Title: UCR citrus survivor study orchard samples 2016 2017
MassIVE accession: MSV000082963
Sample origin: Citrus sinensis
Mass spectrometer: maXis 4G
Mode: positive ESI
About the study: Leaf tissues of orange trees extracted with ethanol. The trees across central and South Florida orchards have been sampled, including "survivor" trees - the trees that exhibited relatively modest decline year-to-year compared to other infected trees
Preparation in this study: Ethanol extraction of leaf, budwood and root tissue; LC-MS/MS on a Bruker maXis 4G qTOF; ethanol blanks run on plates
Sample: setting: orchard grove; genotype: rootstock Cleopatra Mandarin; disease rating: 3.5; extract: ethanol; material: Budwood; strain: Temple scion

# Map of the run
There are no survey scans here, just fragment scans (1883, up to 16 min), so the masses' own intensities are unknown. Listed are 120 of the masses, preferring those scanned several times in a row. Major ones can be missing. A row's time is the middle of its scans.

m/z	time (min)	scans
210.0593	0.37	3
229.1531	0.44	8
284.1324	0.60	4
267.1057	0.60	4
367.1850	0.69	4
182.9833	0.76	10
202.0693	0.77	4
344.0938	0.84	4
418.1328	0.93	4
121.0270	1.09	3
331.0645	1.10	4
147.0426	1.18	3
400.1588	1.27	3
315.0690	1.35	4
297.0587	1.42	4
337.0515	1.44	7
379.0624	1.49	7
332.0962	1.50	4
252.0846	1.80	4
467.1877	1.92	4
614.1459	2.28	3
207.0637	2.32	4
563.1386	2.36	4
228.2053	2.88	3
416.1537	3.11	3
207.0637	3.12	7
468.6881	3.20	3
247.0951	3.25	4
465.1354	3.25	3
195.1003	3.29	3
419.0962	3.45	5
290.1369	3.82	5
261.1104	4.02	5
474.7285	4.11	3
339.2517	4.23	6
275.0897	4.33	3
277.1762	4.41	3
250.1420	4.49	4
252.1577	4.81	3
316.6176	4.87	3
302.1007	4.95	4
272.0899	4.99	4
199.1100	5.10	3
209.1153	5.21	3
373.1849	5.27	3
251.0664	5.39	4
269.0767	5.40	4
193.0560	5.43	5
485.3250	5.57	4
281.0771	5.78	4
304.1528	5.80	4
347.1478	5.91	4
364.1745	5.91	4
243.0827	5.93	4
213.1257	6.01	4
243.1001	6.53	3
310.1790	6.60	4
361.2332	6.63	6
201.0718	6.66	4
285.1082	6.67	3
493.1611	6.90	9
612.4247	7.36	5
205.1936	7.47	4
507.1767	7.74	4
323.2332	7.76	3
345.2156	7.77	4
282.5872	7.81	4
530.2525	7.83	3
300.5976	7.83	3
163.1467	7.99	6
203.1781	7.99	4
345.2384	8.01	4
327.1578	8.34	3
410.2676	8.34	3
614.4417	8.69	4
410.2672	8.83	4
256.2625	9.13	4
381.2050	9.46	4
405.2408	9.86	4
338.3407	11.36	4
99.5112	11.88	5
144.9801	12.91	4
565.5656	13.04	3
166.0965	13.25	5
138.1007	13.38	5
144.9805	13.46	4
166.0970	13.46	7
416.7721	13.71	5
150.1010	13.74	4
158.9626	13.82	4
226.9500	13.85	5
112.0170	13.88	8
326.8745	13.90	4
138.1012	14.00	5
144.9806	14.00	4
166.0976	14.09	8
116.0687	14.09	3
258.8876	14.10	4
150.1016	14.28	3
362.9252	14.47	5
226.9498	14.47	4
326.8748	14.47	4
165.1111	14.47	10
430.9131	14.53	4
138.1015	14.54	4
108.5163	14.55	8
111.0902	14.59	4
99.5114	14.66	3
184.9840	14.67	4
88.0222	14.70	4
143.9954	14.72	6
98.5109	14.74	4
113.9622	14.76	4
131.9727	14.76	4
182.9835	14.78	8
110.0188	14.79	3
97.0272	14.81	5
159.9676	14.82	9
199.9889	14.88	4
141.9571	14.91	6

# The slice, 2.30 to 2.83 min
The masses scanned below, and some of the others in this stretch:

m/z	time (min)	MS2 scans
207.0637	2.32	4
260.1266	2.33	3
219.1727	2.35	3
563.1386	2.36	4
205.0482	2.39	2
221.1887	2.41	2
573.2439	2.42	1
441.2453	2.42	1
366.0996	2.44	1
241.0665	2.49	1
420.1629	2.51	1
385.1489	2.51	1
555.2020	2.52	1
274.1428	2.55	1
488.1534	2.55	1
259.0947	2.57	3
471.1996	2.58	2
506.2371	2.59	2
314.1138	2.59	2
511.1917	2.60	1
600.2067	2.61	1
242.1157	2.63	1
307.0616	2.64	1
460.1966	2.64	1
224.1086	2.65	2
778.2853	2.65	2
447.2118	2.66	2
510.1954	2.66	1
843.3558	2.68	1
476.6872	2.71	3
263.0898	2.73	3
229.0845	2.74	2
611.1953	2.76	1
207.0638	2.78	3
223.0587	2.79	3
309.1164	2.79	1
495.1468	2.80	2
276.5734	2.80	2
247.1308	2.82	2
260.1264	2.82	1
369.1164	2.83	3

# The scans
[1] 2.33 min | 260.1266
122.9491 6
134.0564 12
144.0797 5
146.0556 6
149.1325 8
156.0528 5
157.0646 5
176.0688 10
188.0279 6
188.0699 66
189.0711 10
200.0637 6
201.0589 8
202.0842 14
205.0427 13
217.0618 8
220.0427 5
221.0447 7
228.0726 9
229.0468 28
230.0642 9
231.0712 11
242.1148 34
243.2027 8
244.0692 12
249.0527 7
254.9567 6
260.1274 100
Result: Tentative composition C15H18NO3+.

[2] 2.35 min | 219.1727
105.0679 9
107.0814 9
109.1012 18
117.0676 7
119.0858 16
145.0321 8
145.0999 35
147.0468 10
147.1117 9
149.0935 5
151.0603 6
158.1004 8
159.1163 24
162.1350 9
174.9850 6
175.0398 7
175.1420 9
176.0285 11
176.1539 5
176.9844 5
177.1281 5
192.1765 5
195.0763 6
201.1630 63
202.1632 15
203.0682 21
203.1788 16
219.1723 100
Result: Tentative composition C15H23O+. Confidence 0.61.
Assigned peaks:
  219.1723: precursor
  201.1630: C15H21+ loss of H2O
  159.1163: C12H15+ loss of C3H8O
  149.0935: C10H13O+ loss of C5H10
  145.0999: C11H13+ loss of C4H10O
  119.0858: C9H11+ loss of C6H12O
  117.0676: C9H9+ loss of C6H14O
  109.1012: C8H13+ loss of C7H10O
  105.0679: C8H9+ loss of C7H14O

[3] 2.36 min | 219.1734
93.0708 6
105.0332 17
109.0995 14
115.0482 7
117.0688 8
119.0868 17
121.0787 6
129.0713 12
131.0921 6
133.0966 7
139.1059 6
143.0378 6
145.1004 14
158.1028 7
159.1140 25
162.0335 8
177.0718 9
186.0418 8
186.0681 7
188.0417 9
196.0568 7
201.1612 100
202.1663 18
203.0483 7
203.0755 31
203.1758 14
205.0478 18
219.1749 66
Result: Precursor loses H2O to 201.1612. Small ions: 145.1004 C11H13+, 117.0688 C9H9+.

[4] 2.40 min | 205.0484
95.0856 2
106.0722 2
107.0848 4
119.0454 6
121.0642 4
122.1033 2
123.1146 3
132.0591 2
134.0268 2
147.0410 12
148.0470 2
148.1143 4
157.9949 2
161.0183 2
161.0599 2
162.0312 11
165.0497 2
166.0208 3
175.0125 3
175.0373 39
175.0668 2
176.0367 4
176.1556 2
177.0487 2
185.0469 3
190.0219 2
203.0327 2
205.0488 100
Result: Ion formula C11H9O4+; adduct and structure open. A better scan would help confirm this. Confidence 0.97.
Assigned peaks:
  205.0488: precursor
  175.0373: C10H7O3+ loss of CH2O
  121.0642: C8H9O+ loss of C3O3
Possible structures for C11H8O4 [M+H]+ (probability):
  7-methoxy-2-oxo-2H-chromene-8-carbaldehyde, COc1ccc2ccc(=O)oc2c1C=O (10%)
  none of these (90%)

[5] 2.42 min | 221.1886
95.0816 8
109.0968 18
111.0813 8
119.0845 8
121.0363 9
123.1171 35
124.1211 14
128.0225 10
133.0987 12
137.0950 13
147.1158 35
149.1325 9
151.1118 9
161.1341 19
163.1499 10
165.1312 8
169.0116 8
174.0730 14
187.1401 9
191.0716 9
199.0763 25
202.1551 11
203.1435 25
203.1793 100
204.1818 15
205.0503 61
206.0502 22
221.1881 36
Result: Ion formula C15H25O+; adduct and structure open.

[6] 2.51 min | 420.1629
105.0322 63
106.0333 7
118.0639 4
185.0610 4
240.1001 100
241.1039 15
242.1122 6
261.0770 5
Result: No annotation.

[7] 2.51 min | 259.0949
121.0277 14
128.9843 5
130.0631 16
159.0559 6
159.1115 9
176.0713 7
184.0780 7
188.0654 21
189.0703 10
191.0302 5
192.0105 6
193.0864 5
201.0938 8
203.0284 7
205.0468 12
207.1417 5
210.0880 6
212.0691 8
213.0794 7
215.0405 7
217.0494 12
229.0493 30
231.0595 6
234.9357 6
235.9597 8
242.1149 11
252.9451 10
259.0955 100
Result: Ion formula C15H15O4+; adduct and structure open. A better scan would help confirm this.

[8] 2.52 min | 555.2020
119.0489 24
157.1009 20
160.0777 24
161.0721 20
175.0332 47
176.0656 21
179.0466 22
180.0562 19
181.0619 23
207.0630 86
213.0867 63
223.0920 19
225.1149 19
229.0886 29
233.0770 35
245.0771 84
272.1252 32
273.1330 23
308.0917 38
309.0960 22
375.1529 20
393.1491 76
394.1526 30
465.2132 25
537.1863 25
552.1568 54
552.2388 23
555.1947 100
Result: Precursor loses H2O to 537.1863, C6H10O5 to 393.1491.

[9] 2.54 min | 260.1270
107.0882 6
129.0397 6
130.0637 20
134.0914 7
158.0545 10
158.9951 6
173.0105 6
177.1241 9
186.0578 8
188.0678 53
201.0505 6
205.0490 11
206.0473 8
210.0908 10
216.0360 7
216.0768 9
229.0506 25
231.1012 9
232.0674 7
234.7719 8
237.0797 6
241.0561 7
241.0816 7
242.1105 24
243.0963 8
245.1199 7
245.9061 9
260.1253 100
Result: C15H18NO3+; most likely C15H17NO3 as [M+H]+. No structure assigned.

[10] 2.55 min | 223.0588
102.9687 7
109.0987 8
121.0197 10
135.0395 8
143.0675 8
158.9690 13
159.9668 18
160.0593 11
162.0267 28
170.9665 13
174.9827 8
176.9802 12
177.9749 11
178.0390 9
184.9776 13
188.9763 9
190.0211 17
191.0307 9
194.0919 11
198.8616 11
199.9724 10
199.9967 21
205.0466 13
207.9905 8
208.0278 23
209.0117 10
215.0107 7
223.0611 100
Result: Precursor loses H2O to 205.0466, CH4O to 191.0307.

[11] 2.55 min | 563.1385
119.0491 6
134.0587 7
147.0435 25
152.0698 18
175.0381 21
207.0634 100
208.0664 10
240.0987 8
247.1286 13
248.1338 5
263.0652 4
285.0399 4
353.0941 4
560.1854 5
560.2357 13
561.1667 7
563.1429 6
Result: Tentative composition C26H27O14+. Confidence 0.57.
Assigned peaks:
  247.1286: C15H19O3+
  207.0634: C11H11O4+
  175.0381: C10H7O3+
  147.0435: C9H7O2+
  119.0491: C8H7O+

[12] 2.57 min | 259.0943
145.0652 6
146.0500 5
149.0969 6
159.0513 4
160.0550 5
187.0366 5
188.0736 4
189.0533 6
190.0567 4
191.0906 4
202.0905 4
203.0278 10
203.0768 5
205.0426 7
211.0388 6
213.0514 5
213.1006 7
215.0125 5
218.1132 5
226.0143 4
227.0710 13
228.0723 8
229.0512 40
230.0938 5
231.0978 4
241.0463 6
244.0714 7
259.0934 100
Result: Ion formula C15H15O4+; adduct and structure open. A better scan would help confirm this.

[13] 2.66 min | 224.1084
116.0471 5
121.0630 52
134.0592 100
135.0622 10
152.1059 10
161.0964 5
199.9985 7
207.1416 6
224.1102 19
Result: C12H18NOS+; most likely C12H17NOS as [M+H]+. No structure assigned. A better scan would help confirm this. Confidence 0.79.
Assigned peaks:
  224.1102: precursor
  152.1059: C9H14NO+ loss of C3H4S
  134.0592: C8H8NO+ loss of C4H10S
  121.0630: C8H9O+ loss of C4H9NS
  116.0471: C8H6N+

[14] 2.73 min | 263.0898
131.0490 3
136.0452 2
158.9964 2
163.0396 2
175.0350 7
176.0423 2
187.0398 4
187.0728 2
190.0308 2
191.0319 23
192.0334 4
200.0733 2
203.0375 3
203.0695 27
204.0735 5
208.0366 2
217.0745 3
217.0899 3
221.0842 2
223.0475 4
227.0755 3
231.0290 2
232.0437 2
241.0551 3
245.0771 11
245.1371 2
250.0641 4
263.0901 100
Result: Tentatively Khellactone, CC1(C)Oc2ccc3ccc(=O)oc3c2C(O)C1O (C14H14O5, [M+H]+). A better scan would help confirm this. Confidence 0.54.
Assigned peaks:
  263.0901: precursor
  245.0771: C14H13O4+ loss of H2O
  203.0695: C12H11O3+ loss of C2H4O2
  191.0319: C10H7O4+ loss of C4H8O
  187.0728: C12H11O2+ loss of C2H4O3
  131.0490: C9H7O+ loss of C5H8O4
Possible structures for C14H14O5 [M+H]+ (probability):
  Khellactone, CC1(C)Oc2ccc3ccc(=O)oc3c2C(O)C1O (54%)
  Smyrindiol, CC(C)(O)C1Oc2cc3oc(=O)ccc3cc2C1O (5%)
  none of these (41%)

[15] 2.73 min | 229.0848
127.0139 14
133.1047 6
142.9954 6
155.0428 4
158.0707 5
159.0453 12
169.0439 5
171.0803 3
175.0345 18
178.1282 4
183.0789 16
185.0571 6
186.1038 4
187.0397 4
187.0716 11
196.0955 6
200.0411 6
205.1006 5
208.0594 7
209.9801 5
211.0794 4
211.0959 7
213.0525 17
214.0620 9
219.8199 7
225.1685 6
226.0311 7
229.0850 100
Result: Tentative composition C14H13O3+.

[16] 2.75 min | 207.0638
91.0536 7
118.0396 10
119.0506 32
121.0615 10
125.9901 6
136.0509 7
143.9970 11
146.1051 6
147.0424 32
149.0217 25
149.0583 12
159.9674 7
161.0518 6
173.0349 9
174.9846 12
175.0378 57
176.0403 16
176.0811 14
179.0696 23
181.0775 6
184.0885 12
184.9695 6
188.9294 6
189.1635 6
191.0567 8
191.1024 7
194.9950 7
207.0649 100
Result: Tentative composition C11H11O4+. Confidence 0.86.
Assigned peaks:
  207.0649: precursor
  179.0696: C10H11O3+ loss of CO
  175.0378: C10H7O3+ loss of CH4O
  149.0583: C9H9O2+ loss of C2H2O2
  149.0217: C8H5O3+ loss of C3H6O
  147.0424: C9H7O2+ loss of C2H4O2
  91.0536: C7H7+ loss of C4H4O4

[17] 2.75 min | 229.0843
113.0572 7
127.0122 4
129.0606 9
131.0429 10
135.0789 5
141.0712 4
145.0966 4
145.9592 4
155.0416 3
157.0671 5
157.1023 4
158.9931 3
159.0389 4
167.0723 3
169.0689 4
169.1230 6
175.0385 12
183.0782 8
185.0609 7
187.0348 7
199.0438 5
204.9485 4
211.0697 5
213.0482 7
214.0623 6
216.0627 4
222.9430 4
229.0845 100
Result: Tentative composition C14H13O3+.

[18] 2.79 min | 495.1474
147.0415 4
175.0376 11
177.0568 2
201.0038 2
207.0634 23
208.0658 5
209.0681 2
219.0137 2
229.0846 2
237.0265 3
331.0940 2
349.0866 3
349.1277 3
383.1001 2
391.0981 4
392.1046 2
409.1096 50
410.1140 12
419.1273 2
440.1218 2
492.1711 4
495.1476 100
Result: [M+Na]+ of C21H28O12; probably COc1cc(C=CC(=O)OCC2OC(OC(C)(C)C(=O)O)C(O)C(O)C2O)cc(OC)c1O or a near isomer. Confidence 0.71.
Assigned peaks:
  495.1476: precursor
  349.0866: C15H18NaO8+ loss of C6H10O4
  229.0846: C14H13O3+
  207.0634: C11H11O4+
  175.0376: C10H7O3+

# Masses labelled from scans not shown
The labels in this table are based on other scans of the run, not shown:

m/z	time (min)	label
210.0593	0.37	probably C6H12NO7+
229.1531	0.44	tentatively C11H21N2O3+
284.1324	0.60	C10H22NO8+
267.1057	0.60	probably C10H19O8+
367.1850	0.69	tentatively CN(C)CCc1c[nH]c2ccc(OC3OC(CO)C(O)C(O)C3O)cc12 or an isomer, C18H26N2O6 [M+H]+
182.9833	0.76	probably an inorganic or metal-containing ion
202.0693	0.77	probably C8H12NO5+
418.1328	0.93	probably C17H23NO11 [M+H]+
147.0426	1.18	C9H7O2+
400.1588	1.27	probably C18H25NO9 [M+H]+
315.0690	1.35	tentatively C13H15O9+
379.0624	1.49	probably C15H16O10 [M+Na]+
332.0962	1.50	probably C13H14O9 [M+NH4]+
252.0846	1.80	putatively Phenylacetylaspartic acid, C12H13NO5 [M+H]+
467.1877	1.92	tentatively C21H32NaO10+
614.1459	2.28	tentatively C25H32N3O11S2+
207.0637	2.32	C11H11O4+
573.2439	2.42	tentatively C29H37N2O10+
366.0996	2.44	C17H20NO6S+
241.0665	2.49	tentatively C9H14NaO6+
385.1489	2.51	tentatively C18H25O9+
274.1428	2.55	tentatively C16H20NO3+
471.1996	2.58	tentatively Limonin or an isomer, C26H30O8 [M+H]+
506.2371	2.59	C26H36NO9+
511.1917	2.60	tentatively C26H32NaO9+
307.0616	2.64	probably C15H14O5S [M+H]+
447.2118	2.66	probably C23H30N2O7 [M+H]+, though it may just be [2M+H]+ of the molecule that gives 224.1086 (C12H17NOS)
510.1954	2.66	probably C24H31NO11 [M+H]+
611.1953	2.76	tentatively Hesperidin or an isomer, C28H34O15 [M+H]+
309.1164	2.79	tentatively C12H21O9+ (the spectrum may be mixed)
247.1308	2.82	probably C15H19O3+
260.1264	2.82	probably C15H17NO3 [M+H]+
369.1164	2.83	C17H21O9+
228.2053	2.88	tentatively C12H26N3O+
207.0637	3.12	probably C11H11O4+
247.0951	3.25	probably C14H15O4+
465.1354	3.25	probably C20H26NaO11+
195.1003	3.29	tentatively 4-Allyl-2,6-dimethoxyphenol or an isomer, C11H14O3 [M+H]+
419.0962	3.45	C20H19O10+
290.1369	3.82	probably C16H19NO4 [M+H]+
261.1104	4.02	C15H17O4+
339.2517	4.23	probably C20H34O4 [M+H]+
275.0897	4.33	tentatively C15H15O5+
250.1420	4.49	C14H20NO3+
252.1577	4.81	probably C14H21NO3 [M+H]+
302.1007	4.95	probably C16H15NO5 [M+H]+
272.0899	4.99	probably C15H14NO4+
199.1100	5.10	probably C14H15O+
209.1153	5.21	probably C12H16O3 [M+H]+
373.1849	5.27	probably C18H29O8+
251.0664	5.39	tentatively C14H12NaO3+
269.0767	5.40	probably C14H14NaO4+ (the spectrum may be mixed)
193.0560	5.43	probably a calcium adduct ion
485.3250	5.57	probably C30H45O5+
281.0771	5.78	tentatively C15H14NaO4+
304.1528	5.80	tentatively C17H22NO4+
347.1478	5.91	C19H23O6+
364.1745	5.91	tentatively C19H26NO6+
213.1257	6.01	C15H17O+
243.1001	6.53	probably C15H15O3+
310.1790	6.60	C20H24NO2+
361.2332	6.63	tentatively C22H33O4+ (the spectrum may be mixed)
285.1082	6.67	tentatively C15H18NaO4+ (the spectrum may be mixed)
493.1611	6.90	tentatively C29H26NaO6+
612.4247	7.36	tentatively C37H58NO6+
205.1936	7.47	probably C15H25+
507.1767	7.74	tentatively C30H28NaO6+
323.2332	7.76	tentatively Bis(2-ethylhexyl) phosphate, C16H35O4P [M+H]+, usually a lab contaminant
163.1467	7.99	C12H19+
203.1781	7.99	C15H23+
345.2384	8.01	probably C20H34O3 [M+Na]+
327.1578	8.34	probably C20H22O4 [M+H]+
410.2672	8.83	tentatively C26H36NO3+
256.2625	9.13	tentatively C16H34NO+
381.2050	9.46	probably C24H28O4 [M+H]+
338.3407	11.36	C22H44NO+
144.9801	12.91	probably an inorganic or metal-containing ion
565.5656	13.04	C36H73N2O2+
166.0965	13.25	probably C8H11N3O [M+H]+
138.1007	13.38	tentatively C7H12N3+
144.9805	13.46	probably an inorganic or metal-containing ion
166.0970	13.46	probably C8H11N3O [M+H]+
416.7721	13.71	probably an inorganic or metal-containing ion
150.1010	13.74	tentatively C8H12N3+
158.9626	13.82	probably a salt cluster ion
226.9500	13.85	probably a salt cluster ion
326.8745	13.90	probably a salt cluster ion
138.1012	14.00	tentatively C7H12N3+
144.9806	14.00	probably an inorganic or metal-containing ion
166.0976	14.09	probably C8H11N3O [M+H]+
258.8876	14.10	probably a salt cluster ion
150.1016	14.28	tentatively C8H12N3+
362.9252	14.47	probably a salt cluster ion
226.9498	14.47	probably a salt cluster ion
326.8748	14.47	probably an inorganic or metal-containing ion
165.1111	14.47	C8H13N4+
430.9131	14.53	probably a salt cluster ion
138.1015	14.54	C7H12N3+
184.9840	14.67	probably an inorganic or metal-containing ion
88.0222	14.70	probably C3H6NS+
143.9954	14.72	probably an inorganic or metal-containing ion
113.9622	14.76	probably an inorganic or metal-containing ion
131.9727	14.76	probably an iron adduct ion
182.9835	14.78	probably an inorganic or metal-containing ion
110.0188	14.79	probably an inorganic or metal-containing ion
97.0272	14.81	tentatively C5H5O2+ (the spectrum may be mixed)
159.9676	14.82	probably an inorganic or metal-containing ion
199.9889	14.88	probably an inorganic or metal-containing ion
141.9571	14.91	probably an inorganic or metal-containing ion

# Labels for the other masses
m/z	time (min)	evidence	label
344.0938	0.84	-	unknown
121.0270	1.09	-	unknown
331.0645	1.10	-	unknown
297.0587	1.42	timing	probably [M+H-H2O]+ of the molecule that gives 332.0962 (C13H14O9)
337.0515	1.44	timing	probably [M+Na]+ of the molecule that gives 332.0962 (C13H14O9)
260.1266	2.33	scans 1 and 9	probably C15H17NO3 [M+H]+
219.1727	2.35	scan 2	tentatively C15H23O+
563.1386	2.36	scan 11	tentatively C26H27O14+
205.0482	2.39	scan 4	probably C11H9O4+
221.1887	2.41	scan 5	probably C15H25O+
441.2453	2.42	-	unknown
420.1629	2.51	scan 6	unknown
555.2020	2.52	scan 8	unknown
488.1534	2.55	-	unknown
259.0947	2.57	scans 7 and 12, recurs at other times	probably C15H15O4+ (perhaps background, or a peak's tail)
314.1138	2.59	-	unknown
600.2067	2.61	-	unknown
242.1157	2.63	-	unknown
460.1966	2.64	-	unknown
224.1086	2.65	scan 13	probably C12H17NOS [M+H]+
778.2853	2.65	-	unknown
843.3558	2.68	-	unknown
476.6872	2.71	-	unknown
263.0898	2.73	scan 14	tentatively Khellactone, C14H14O5 [M+H]+
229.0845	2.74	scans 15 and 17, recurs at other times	tentatively C14H13O3+ (perhaps background, or a peak's tail)
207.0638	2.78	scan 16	tentatively C11H11O4+
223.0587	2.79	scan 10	unknown
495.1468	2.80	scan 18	likely COc1cc(C=CC(=O)OCC2OC(OC(C)(C)C(=O)O)C(O)C(O)C2O)cc(OC)c1O or an isomer, C21H28O12 [M+Na]+
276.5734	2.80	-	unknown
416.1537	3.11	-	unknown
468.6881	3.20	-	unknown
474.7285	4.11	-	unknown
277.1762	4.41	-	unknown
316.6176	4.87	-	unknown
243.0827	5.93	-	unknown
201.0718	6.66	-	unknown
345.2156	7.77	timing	probably [M+Na]+ of the molecule that gives 323.2332 (tentatively Bis(2-ethylhexyl) phosphate), usually a lab contaminant
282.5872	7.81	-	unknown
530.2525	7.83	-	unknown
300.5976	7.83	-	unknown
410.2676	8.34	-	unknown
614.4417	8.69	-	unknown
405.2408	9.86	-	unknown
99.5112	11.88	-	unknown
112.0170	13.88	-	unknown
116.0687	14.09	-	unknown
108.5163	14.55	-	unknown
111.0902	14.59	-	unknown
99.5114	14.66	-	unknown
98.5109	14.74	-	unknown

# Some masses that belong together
- At 1.50 min, 3 masses probably come from one molecule, C13H14O9: 332.0962 [M+NH4]+, 337.0515 [M+Na]+ and 297.0587 [M+H-H2O]+.
- At 7.76 min, 2 masses probably come from one molecule, tentatively Bis(2-ethylhexyl) phosphate (C16H35O4P), usually a lab contaminant: 323.2332 [M+H]+ and 345.2156 [M+Na]+.